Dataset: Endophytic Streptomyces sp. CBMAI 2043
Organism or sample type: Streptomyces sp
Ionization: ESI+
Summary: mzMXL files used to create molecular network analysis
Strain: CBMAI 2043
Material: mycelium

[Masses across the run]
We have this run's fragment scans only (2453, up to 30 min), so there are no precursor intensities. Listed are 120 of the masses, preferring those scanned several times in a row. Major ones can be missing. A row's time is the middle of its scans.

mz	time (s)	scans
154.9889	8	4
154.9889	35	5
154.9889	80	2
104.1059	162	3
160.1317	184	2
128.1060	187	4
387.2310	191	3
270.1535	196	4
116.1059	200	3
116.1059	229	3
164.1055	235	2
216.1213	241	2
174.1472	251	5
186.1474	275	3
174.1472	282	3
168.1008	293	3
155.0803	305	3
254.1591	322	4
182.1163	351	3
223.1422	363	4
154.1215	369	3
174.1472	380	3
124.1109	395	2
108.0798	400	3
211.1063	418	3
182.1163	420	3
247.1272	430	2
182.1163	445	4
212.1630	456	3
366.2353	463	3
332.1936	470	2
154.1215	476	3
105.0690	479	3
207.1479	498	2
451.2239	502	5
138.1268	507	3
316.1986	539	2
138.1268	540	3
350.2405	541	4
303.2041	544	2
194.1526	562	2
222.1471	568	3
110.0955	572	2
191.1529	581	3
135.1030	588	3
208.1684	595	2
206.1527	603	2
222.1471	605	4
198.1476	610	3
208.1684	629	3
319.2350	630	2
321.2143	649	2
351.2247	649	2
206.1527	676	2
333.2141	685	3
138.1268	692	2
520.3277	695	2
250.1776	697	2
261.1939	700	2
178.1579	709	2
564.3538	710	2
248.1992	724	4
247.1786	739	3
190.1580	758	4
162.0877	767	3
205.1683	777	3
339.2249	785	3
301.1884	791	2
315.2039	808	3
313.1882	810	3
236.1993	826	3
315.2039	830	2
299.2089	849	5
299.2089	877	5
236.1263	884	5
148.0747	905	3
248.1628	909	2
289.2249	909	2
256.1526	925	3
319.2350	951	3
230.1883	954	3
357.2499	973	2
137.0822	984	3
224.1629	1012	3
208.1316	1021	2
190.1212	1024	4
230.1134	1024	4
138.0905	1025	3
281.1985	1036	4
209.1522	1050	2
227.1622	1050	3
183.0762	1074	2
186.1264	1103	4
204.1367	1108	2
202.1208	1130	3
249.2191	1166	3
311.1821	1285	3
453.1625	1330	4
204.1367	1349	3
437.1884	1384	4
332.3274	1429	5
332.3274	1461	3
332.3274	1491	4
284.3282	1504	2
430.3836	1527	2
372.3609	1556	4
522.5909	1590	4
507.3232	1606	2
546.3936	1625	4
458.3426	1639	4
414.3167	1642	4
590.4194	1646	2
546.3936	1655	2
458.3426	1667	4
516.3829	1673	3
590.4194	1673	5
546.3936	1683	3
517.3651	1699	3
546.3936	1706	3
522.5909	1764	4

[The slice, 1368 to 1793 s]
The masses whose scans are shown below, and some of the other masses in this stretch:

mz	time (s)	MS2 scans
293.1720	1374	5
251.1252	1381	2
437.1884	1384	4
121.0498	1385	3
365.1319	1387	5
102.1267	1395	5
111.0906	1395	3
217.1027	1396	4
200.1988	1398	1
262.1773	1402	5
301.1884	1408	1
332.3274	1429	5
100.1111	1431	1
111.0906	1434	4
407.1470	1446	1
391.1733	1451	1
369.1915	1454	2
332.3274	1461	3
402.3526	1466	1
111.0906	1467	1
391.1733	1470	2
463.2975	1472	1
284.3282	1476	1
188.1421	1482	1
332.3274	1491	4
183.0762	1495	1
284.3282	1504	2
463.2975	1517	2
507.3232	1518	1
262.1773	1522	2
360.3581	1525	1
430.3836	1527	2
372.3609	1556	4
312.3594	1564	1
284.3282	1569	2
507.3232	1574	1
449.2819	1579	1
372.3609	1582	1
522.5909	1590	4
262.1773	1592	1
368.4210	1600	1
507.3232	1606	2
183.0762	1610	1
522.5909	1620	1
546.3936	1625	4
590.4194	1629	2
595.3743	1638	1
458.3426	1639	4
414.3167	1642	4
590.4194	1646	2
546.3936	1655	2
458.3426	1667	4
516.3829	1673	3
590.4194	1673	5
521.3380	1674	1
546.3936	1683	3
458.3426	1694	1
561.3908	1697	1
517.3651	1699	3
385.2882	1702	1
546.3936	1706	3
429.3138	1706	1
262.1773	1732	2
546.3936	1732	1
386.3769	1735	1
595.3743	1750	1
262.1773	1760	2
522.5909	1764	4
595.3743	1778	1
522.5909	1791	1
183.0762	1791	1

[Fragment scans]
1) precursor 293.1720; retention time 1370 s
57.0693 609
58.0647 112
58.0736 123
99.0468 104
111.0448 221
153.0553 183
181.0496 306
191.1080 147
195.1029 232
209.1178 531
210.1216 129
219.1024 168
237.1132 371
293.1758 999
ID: Ion formula C17H25O4+; adduct and structure open. A better scan would help confirm this.
Peak formulas, by exact mass:
- 57.0693 C4H9+
- 111.0448 C6H7O2+ (loss of C11H18O2)
- 153.0553 C8H9O3+ (loss of C9H16O)
- 181.0496 C9H9O4+ (loss of C8H16)
- 209.1178 C12H17O3+ (loss of C5H8O)
- 219.1024 C13H15O3+ (loss of C4H10O)
- 237.1132 C13H17O4+ (loss of C4H8)
- 293.1758 C17H25O4+ (precursor)
Possible structures for C17H24O4 [M+H]+ (probability):
- CCC(C)C(=O)c1c(OC)cc2c(c1O)CCC(C)(C)O2 0.06
- 4-O-(2-ethylhexyl) 1-O-methyl benzene-1,4-dicarboxylate, CCCCC(CC)COC(=O)c1ccc(C(=O)OC)cc1 0.04
- something else 0.90

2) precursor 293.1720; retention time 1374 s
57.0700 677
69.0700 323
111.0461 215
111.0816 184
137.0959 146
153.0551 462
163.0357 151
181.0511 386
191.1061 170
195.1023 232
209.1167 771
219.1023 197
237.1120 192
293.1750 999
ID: Ion formula C17H25O4+; adduct and structure open. A better scan would help confirm this.
Peak formulas, by exact mass:
- 57.0700 C4H9+
- 69.0700 C5H9+
- 137.0959 C9H13O+ (loss of C8H12O3)
- 153.0551 C8H9O3+ (loss of C9H16O)
- 191.1061 C12H15O2+ (loss of C5H10O2)
- 195.1023 C11H15O3+ (loss of C6H10O)
- 209.1167 C12H17O3+ (loss of C5H8O)
- 219.1023 C13H15O3+ (loss of C4H10O)
- 237.1120 C13H17O4+ (loss of C4H8)
- 293.1750 C17H25O4+ (precursor)

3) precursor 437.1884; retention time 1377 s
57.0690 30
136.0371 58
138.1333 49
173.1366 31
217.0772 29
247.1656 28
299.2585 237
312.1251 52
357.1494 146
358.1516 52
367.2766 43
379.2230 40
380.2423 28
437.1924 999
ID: No confident formula. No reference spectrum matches.

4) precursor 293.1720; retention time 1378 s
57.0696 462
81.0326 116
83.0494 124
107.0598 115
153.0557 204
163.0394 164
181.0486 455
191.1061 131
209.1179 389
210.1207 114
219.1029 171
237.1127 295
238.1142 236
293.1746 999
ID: Neutral losses: C4H8 to 237.1127. Small ions: 107.0598 C6H7N2+, 83.0494 C5H7O+, 57.0696 C4H9+. No confident formula. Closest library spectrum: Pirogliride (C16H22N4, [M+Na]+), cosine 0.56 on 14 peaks; too weak to name it.

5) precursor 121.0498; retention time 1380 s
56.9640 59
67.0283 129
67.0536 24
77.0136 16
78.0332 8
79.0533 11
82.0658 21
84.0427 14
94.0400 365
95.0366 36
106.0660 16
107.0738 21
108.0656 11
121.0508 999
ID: Tentatively Purine, c1ncc2nc[nH]c2n1 (C5H4N4, [M+H]+).
Peak formulas, by exact mass:
- 67.0283 C3H3N2+ (loss of C2H2N2)
- 77.0136 C4HN2+ (loss of CH4N2)
- 94.0400 C4H4N3+ (loss of HCN)
- 121.0508 C5H5N4+ (precursor)
Possible structures for C5H4N4 [M+H]+ (probability):
- Purine, c1ncc2nc[nH]c2n1 0.69
- 2,4,7,8-tetrazabicyclo[4.2.1]nona-1(8),2,4,6(9)-tetraene, C1=NC=Nc2cc1[nH]n2 0.03
- something else 0.28

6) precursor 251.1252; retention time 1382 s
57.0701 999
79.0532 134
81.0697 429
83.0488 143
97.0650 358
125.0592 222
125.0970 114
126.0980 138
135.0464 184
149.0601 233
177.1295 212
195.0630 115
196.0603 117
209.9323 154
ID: Ion formula C14H19O4+; adduct and structure open.
Peak formulas, by exact mass:
- 57.0701 C4H9+ (loss of C10H10O4)
- 81.0697 C6H9+ (loss of C8H10O4)
- 83.0488 C5H7O+ (loss of C9H12O3)
- 97.0650 C6H9O+ (loss of C8H10O3)
- 125.0592 C7H9O2+ (loss of C7H10O2)
- 125.0970 C8H13O+ (loss of C6H6O3)
- 149.0601 C9H9O2+ (loss of C5H10O2)
Possible structures for C14H18O4 [M+H]+ (probability):
- C=CC1(C)COC(=O)C12OC(C(C)CC)=CC2=O 0.13
- something else 0.87

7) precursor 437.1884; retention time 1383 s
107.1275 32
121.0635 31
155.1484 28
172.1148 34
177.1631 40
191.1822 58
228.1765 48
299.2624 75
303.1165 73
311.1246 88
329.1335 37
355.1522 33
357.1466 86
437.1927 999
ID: No confident formula. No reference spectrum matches.

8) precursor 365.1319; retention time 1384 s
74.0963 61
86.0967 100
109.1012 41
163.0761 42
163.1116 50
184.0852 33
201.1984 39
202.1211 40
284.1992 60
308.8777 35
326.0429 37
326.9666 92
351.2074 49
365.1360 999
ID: Small ions: 109.1012 C8H13+, 86.0967 C5H12N+, 74.0963 C4H12N+. Commonly read as 86.0967 (leucine or isoleucine immonium), though other structures fit. No confident formula. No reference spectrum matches.

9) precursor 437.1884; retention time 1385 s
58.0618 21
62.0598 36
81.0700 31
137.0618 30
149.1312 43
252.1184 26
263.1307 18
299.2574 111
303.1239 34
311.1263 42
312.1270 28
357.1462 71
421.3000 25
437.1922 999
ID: Small ions: 81.0700 C6H9+, 62.0598 C2H8NO+. No confident formula. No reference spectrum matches.

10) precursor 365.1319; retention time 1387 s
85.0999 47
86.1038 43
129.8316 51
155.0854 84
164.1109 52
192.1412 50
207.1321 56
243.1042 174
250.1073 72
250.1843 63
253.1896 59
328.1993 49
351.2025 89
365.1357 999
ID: Small ions: 155.0854 C12H11+. No confident formula. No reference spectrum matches.

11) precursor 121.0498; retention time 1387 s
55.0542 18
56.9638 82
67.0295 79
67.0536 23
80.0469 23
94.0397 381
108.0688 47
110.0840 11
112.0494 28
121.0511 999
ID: Tentatively Purine, c1ncc2nc[nH]c2n1 (C5H4N4, [M+H]+).
Peak formulas, by exact mass:
- 67.0295 C3H3N2+ (loss of C2H2N2)
- 94.0397 C4H4N3+ (loss of HCN)
- 121.0511 C5H5N4+ (precursor)
Possible structures for C5H4N4 [M+H]+ (probability):
- Purine, c1ncc2nc[nH]c2n1 0.69
- 2,4,7,8-tetrazabicyclo[4.2.1]nona-1(8),2,4,6(9)-tetraene, C1=NC=Nc2cc1[nH]n2 0.03
- something else 0.28

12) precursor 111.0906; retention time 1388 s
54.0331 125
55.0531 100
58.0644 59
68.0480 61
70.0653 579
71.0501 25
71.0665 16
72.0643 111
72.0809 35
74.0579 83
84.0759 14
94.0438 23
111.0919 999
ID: Tentative composition C6H11N2+. The call may need more than this one scan.
Peak formulas, by exact mass:
- 54.0331 C3H4N+ (loss of C3H7N)
- 58.0644 C3H8N+ (loss of C3H3N)
- 70.0653 C4H8N+ (loss of C2H3N)
- 72.0809 C4H10N+ (loss of C2HN)
- 111.0919 C6H11N2+ (precursor)

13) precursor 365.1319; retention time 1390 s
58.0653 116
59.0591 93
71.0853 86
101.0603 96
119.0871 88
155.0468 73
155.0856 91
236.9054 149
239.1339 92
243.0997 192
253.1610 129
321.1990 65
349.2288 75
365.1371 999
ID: Small ions: 155.0856 C12H11+, 101.0603 C5H9O2+, 71.0853 C5H11+, 58.0653 C3H8N+. No confident formula. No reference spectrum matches.

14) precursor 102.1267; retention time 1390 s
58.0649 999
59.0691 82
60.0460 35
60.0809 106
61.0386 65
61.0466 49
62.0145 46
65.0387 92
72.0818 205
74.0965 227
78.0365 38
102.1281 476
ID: Tentative composition C6H16N+. The call may need more than this one scan.
Peak formulas, by exact mass:
- 58.0649 C3H8N+ (loss of C3H8)
- 60.0809 C3H10N+ (loss of C3H6)
- 72.0818 C4H10N+ (loss of C2H6)
- 74.0965 C4H12N+ (loss of C2H4)
- 102.1281 C6H16N+ (precursor)
Possible structures for C6H15N [M+H]+ (probability):
- Triethylamine, CCN(CC)CC 0.44
- something else 0.56

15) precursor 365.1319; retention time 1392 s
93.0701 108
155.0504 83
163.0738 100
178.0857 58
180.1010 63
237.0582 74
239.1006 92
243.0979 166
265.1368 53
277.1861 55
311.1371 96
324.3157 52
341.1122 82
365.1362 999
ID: Small ions: 93.0701 C7H9+. No confident formula. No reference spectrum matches.

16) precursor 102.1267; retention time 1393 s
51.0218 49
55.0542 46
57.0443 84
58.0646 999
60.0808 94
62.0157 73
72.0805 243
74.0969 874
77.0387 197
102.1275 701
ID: Tentatively Triethylamine, CCN(CC)CC (C6H15N, [M+H]+). Likely class: Organonitrogen compounds.
Peak formulas, by exact mass:
- 55.0542 C4H7+
- 58.0646 C3H8N+ (loss of C3H8)
- 60.0808 C3H10N+ (loss of C3H6)
- 72.0805 C4H10N+ (loss of C2H6)
- 74.0969 C4H12N+ (loss of C2H4)
- 102.1275 C6H16N+ (precursor)
Possible structures for C6H15N [M+H]+ (probability):
- Triethylamine, CCN(CC)CC 0.63
- something else 0.37

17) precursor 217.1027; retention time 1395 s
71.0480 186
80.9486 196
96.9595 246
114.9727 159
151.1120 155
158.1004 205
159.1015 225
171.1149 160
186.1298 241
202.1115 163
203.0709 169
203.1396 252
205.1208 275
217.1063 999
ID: No confident formula. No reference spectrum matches.

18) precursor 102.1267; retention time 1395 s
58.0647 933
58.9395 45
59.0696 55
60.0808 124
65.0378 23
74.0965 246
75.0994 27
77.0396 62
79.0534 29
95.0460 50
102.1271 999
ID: Tentative composition C6H16N+. The call may need more than this one scan.
Peak formulas, by exact mass:
- 58.0647 C3H8N+ (loss of C3H8)
- 60.0808 C3H10N+ (loss of C3H6)
- 74.0965 C4H12N+ (loss of C2H4)
- 102.1271 C6H16N+ (precursor)
Possible structures for C6H15N [M+H]+ (probability):
- Triethylamine, CCN(CC)CC 0.44
- something else 0.56

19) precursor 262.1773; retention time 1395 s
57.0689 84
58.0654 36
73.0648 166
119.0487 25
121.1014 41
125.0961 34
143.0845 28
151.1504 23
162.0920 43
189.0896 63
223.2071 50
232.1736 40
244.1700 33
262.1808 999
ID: Tentative composition C16H24NO2+.

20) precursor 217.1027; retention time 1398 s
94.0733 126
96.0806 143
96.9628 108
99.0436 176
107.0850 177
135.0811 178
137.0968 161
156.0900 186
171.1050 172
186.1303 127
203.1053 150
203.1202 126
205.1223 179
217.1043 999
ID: Small ions: 137.0968 C9H13O+, 107.0850 C8H11+. No confident formula. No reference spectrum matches.

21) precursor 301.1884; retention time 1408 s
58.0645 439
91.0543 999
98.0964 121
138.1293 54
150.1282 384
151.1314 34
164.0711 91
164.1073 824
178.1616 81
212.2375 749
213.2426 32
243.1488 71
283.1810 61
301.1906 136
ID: Small ions: 164.1073 C10H14NO+, 150.1282 C10H16N+, 98.0964 C6H12N+, 91.0543 C7H7+, 58.0645 C3H8N+. Commonly read as 91.0543 (benzyl or tropylium), though other structures fit. No confident formula. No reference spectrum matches.

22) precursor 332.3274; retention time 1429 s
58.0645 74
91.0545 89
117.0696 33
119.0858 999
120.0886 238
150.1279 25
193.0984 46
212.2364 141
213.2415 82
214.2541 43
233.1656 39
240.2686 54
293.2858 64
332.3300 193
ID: Tentatively dodecyl-[(4-ethylphenyl)methyl]-dimethylazanium, CCCCCCCCCCCC[N+](C)(C)Cc1ccc(CC)cc1 or a related isomer (C23H42N, [M]+). Likely class: Benzene and substituted derivatives.
Peak formulas, by exact mass:
- 58.0645 C3H8N+
- 91.0545 C7H7+
- 119.0858 C9H11+
- 212.2364 C14H30N+ (loss of C9H12)
- 214.2541 C14H32N+ (loss of C9H10)
- 240.2686 C16H34N+ (loss of C7H8)
- 332.3300 C23H42N+ (precursor)

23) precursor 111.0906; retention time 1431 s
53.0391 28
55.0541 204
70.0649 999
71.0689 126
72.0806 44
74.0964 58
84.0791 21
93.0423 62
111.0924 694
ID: Ion formula C6H11N2+; adduct and structure open.
Peak formulas, by exact mass:
- 55.0541 C4H7+ (loss of C2H4N2)
- 70.0649 C4H8N+ (loss of C2H3N)
- 72.0806 C4H10N+ (loss of C2HN)
- 111.0924 C6H11N2+ (precursor)

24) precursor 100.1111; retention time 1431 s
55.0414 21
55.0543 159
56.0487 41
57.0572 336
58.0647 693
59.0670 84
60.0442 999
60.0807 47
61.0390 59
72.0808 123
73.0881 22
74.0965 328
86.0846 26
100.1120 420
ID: Likely formula C6H13N ([M+H]+, ion C6H14N+).
Peak formulas, by exact mass:
- 55.0543 C4H7+ (loss of C2H7N)
- 56.0487 C3H6N+ (loss of C3H8)
- 58.0647 C3H8N+ (loss of C3H6)
- 60.0807 C3H10N+ (loss of C3H4)
- 72.0808 C4H10N+ (loss of C2H4)
- 74.0965 C4H12N+ (loss of C2H2)
- 100.1120 C6H14N+ (precursor)

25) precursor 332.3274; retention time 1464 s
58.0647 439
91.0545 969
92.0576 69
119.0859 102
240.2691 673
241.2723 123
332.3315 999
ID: Benzyl-dimethyl-tetradecylammonium, CCCCCCCCCCCCCC[N+](C)(C)Cc1ccccc1 or a close isomer (C23H42N, [M]+). Likely class: Benzene and substituted derivatives.
Peak formulas, by exact mass:
- 58.0647 C3H8N+
- 91.0545 C7H7+
- 119.0859 C9H11+
- 240.2691 C16H34N+ (loss of C7H8)
- 332.3315 C23H42N+ (precursor)

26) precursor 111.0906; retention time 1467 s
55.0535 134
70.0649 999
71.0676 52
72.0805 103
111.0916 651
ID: Ion formula C6H11N2+; adduct and structure open.
Peak formulas, by exact mass:
- 55.0535 C4H7+ (loss of C2H4N2)
- 70.0649 C4H8N+ (loss of C2H3N)
- 72.0805 C4H10N+ (loss of C2HN)
- 111.0916 C6H11N2+ (precursor)

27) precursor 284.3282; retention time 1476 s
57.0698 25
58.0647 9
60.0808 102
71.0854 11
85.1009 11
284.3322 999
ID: Likely formula C19H42N ([M]+, ion C19H42N+). Likely class: Organonitrogen compounds.
Peak formulas, by exact mass:
- 57.0698 C4H9+
- 58.0647 C3H8N+
- 60.0808 C3H10N+
- 71.0854 C5H11+
- 85.1009 C6H13+ (loss of C13H29N)
- 284.3322 C19H42N+ (precursor)
Possible structures for C19H42N [M]+ (probability):
- cetrimonium, CCCCCCCCCCCCCCCC[N+](C)(C)C 0.18
- something else 0.82

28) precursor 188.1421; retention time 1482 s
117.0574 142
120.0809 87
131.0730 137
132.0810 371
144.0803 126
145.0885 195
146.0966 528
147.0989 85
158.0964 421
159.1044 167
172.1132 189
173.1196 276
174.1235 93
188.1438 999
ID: Likely formula C13H17N ([M+H]+, ion C13H18N+).
Peak formulas, by exact mass:
- 117.0574 C8H7N+•
- 120.0809 C8H10N+ (loss of C5H8)
- 131.0730 C9H9N+•
- 132.0810 C9H10N+ (loss of C4H8)
- 144.0803 C10H10N+ (loss of C3H8)
- 145.0885 C10H11N+•
- 146.0966 C10H12N+ (loss of C3H6)
- 158.0964 C11H12N+ (loss of C2H6)
- 159.1044 C11H13N+•
- 173.1196 C12H15N+•
- 188.1438 C13H18N+ (precursor)

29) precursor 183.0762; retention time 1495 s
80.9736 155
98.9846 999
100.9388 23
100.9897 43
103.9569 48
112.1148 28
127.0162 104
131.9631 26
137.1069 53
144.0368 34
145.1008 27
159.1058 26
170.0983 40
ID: Tentatively Triethyl phosphate, CCOP(=O)(OCC)OCC or a related isomer (C6H15O4P, [M+H]+). Likely class: Organic phosphoric acids and derivatives.
Peak formulas, by exact mass:
- 80.9736 H2O3P+ (loss of C6H14O)
- 98.9846 H4O4P+ (loss of C6H12)
- 127.0162 C2H8O4P+ (loss of C4H8)
Possible structures for C6H15O4P [M+H]+ (probability):
- Triethyl phosphate, CCOP(=O)(OCC)OCC 0.38
- something else 0.62

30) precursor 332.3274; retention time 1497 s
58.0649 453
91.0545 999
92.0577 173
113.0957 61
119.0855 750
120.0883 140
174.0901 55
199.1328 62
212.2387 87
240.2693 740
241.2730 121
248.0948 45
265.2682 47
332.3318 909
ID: Likely Benzyl-dimethyl-tetradecylammonium, CCCCCCCCCCCCCC[N+](C)(C)Cc1ccccc1 or a close isomer (C23H42N, [M]+). Likely class: Benzene and substituted derivatives. A better scan would help confirm this.
Peak formulas, by exact mass:
- 58.0649 C3H8N+
- 91.0545 C7H7+
- 119.0855 C9H11+
- 240.2693 C16H34N+ (loss of C7H8)
- 332.3318 C23H42N+ (precursor)

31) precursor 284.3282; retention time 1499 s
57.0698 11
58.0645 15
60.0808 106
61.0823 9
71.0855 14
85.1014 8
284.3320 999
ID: Likely formula C19H42N ([M]+, ion C19H42N+). Likely class: Organonitrogen compounds.
Peak formulas, by exact mass:
- 57.0698 C4H9+
- 58.0645 C3H8N+
- 60.0808 C3H10N+
- 71.0855 C5H11+
- 85.1014 C6H13+ (loss of C13H29N)
- 284.3320 C19H42N+ (precursor)
Possible structures for C19H42N [M]+ (probability):
- cetrimonium, CCCCCCCCCCCCCCCC[N+](C)(C)C 0.18
- something else 0.82

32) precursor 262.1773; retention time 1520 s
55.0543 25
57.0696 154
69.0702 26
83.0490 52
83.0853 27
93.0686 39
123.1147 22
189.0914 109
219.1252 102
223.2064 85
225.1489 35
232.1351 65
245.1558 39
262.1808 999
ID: Ion formula C16H24NO2+; adduct and structure open.
Peak formulas, by exact mass:
- 55.0543 C4H7+
- 57.0696 C4H9+
- 69.0702 C5H9+ (loss of C11H15NO2)
- 83.0490 C5H7O+ (loss of C11H17NO)
- 83.0853 C6H11+ (loss of C10H13NO2)
- 189.0914 C12H13O2+ (loss of C4H11N)
- 219.1252 C13H17NO2+•
- 262.1808 C16H24NO2+ (precursor)

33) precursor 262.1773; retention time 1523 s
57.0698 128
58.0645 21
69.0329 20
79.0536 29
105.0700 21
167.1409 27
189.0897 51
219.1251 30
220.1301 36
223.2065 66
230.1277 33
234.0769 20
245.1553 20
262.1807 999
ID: Tentative composition C16H24NO2+.

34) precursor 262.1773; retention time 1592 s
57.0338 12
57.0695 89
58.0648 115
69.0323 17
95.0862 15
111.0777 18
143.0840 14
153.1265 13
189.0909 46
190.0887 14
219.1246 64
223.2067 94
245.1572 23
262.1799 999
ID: Likely formula C16H23NO2 ([M+H]+, ion C16H24NO2+).
Peak formulas, by exact mass:
- 57.0338 C3H5O+
- 57.0695 C4H9+
- 58.0648 C3H8N+
- 95.0862 C7H11+ (loss of C9H13NO2)
- 153.1265 C10H17O+ (loss of C6H7NO)
- 189.0909 C12H13O2+ (loss of C4H11N)
- 219.1246 C13H17NO2+•
- 262.1799 C16H24NO2+ (precursor)

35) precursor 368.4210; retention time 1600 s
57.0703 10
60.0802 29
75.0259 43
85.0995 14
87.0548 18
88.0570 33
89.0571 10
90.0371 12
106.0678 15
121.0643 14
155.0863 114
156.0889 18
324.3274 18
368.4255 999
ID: Small ions: 155.0863 C12H11+, 87.0548 C3H7N2O+, 60.0802 C3H10N+, 57.0703 C4H9+. No confident formula. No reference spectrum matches.

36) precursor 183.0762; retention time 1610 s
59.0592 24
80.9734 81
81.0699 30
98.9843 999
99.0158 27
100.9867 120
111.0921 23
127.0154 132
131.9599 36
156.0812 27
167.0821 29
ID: Tentatively Triethyl phosphate, CCOP(=O)(OCC)OCC or a related isomer (C6H15O4P, [M+H]+). Likely class: Organic phosphoric acids and derivatives.
Peak formulas, by exact mass:
- 80.9734 H2O3P+ (loss of C6H14O)
- 98.9843 H4O4P+ (loss of C6H12)
- 127.0154 C2H8O4P+ (loss of C4H8)
Possible structures for C6H15O4P [M+H]+ (probability):
- Triethyl phosphate, CCOP(=O)(OCC)OCC 0.38
- something else 0.62

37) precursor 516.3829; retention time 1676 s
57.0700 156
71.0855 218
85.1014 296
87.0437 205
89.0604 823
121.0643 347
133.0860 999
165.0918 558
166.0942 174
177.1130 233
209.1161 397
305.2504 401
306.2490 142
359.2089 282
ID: Tentatively CCCCCCCCCCc1ccc(OCCOCCOCCOCCOCCOCCO)cc1 or a related isomer (C28H50O7, [M+NH4]+).
Peak formulas, by exact mass:
- 57.0700 C4H9+
- 71.0855 C5H11+
- 85.1014 C6H13+
- 87.0437 C4H7O2+
- 121.0643 C8H9O+
- 165.0918 C10H13O2+
Possible structures for C28H50O7 [M+NH4]+ (probability):
- CCCCCCCCCCc1ccc(OCCOCCOCCOCCOCCOCCO)cc1 0.30
- CCCCCCCC(C)(C)c1ccc(OCCOCCOCCOCCOCCOCCO)cc1 (in silico) 0.03
- something else 0.67

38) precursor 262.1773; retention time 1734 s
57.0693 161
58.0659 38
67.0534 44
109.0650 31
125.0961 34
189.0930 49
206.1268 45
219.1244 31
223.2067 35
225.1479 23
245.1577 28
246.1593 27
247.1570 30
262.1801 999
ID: Ion formula C16H24NO2+; adduct and structure open.
Peak formulas, by exact mass:
- 57.0693 C4H9+
- 58.0659 C3H8N+
- 67.0534 C5H7+ (loss of C11H17NO2)
- 109.0650 C7H9O+ (loss of C9H15NO)
- 125.0961 C8H13O+ (loss of C8H11NO)
- 219.1244 C13H17NO2+•
- 247.1570 C15H21NO2+•
- 262.1801 C16H24NO2+ (precursor)

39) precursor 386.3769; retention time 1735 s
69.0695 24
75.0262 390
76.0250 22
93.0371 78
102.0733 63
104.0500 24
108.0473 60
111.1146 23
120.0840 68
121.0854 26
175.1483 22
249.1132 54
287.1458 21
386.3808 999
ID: Small ions: 104.0500 C7H6N+, 69.0695 C5H9+. No confident formula. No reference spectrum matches.

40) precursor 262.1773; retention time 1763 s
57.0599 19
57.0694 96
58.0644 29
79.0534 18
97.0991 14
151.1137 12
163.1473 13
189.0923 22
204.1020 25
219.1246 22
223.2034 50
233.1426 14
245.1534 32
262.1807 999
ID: Ion formula C16H24NO2+; adduct and structure open.
Peak formulas, by exact mass:
- 57.0694 C4H9+
- 58.0644 C3H8N+
- 79.0534 C6H7+ (loss of C10H17NO2)
- 163.1473 C12H19+ (loss of C4H5NO2)
- 204.1020 C12H14NO2+ (loss of C4H10)
- 219.1246 C13H17NO2+•
- 245.1534 C16H21O2+ (loss of NH3)
- 262.1807 C16H24NO2+ (precursor)

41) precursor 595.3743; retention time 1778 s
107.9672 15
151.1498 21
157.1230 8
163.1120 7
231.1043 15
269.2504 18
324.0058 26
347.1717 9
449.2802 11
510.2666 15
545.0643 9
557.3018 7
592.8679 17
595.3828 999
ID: Small ions: 163.1120 C11H15O+, 157.1230 C9H17O2+. No confident formula. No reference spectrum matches.

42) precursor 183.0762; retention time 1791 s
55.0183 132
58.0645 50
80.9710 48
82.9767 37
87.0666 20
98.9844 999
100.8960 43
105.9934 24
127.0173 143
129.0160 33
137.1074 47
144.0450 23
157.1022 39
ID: Tentatively Triethyl phosphate, CCOP(=O)(OCC)OCC (C6H15O4P, [M+H]+). The call may need more than this one scan.
Peak formulas, by exact mass:
- 55.0183 C3H3O+
- 98.9844 H4O4P+ (loss of C6H12)
Possible structures for C6H15O4P [M+H]+ (probability):
- Triethyl phosphate, CCOP(=O)(OCC)OCC 0.58
- something else 0.42

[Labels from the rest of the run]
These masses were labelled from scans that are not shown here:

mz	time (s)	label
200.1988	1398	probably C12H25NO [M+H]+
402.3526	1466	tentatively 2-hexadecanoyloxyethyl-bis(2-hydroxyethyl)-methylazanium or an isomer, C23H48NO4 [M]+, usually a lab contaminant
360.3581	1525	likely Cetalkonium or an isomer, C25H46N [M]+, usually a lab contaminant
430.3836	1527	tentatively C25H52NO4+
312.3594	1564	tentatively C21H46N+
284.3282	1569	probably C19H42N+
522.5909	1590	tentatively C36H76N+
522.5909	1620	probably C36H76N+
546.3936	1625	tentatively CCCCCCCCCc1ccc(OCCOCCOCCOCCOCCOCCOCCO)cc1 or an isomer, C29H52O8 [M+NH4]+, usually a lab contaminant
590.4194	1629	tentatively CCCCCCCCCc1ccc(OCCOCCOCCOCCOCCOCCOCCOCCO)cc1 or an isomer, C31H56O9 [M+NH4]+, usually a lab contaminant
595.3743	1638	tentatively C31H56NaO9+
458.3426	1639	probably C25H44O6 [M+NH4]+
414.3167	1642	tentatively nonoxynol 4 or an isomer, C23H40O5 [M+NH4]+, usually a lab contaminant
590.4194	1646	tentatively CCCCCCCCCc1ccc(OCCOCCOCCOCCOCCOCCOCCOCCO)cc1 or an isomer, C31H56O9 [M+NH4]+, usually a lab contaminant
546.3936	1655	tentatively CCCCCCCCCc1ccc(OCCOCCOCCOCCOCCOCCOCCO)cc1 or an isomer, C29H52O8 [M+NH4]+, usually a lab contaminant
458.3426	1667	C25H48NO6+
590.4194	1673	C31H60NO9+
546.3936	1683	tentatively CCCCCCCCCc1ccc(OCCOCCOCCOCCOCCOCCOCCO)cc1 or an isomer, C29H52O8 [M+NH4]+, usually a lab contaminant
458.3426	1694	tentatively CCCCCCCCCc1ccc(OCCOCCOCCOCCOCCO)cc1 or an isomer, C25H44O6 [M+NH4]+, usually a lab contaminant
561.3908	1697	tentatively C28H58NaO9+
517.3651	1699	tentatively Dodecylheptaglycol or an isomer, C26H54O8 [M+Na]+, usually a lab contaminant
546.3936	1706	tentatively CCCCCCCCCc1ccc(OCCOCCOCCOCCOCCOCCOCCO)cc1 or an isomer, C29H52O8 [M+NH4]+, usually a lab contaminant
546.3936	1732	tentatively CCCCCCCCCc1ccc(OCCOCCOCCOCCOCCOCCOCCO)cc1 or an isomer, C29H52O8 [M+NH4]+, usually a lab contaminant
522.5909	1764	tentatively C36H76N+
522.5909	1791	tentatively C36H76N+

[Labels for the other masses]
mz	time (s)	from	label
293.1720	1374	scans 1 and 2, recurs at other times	probably C17H25O4+ (perhaps background, or a peak's tail)
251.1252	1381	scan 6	C14H19O4+
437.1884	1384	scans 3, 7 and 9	not assigned
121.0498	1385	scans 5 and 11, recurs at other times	tentatively Purine, C5H4N4 [M+H]+ (perhaps background, or a peak's tail)
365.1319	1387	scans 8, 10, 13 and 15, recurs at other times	not assigned (perhaps background, or a peak's tail)
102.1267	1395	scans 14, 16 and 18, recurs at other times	tentatively Triethylamine, C6H15N [M+H]+, usually a lab contaminant (perhaps background, or a peak's tail)
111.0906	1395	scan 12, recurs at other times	tentatively C6H11N2+ (perhaps background, or a peak's tail)
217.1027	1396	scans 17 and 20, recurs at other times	not assigned (perhaps background, or a peak's tail)
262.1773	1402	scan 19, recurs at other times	tentatively C16H24NO2+ (perhaps background, or a peak's tail)
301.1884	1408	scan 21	not assigned
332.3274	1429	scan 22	tentatively dodecyl-[(4-ethylphenyl)methyl]-dimethylazanium or an isomer, C23H42N [M]+, usually a lab contaminant
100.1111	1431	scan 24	probably C6H13N [M+H]+
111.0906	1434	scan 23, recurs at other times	C6H11N2+ (perhaps background, or a peak's tail)
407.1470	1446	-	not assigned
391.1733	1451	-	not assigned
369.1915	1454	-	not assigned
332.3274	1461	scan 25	Benzyl-dimethyl-tetradecylammonium or an isomer, C23H42N [M]+, usually a lab contaminant
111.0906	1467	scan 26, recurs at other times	C6H11N2+ (perhaps background, or a peak's tail)
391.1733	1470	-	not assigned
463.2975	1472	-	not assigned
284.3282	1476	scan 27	probably C19H42N [M]+
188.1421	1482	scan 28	probably C13H17N [M+H]+
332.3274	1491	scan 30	likely Benzyl-dimethyl-tetradecylammonium or an isomer, C23H42N [M]+, usually a lab contaminant
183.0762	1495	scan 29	tentatively Triethyl phosphate or an isomer, C6H15O4P [M+H]+, usually a lab contaminant
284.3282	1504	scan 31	probably C19H42N [M]+
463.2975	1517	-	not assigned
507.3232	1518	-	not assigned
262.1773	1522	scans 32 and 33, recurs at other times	C16H24NO2+ (perhaps background, or a peak's tail)
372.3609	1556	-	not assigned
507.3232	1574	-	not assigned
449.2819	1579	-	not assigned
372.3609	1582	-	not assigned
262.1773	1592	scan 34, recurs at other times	probably C16H23NO2 [M+H]+ (perhaps background, or a peak's tail)
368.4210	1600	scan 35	not assigned
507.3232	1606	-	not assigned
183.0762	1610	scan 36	tentatively Triethyl phosphate or an isomer, C6H15O4P [M+H]+, usually a lab contaminant
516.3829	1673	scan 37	tentatively CCCCCCCCCCc1ccc(OCCOCCOCCOCCOCCOCCO)cc1 or an isomer, C28H50O7 [M+NH4]+, usually a lab contaminant
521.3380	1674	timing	probably [M+Na]+ of the molecule that gives 516.3829 (tentatively CCCCCCCCCCc1ccc(OCCOCCOCCOCCOCCOCCO)cc1 or an isomer), usually a lab contaminant
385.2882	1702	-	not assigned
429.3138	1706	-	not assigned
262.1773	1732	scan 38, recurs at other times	C16H24NO2+ (perhaps background, or a peak's tail)
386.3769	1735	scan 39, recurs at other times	not assigned (perhaps background, or a peak's tail)
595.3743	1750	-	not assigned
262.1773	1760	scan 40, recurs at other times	C16H24NO2+ (perhaps background, or a peak's tail)
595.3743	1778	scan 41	not assigned
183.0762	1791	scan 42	tentatively Triethyl phosphate, C6H15O4P [M+H]+, usually a lab contaminant

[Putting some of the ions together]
- At 1673 s, 2 masses probably come from one molecule, tentatively CCCCCCCCCCc1ccc(OCCOCCOCCOCCOCCOCCO)cc1 or an isomer (C28H50O7), usually a lab contaminant: 516.3829 [M+NH4]+ and 521.3380 [M+Na]+.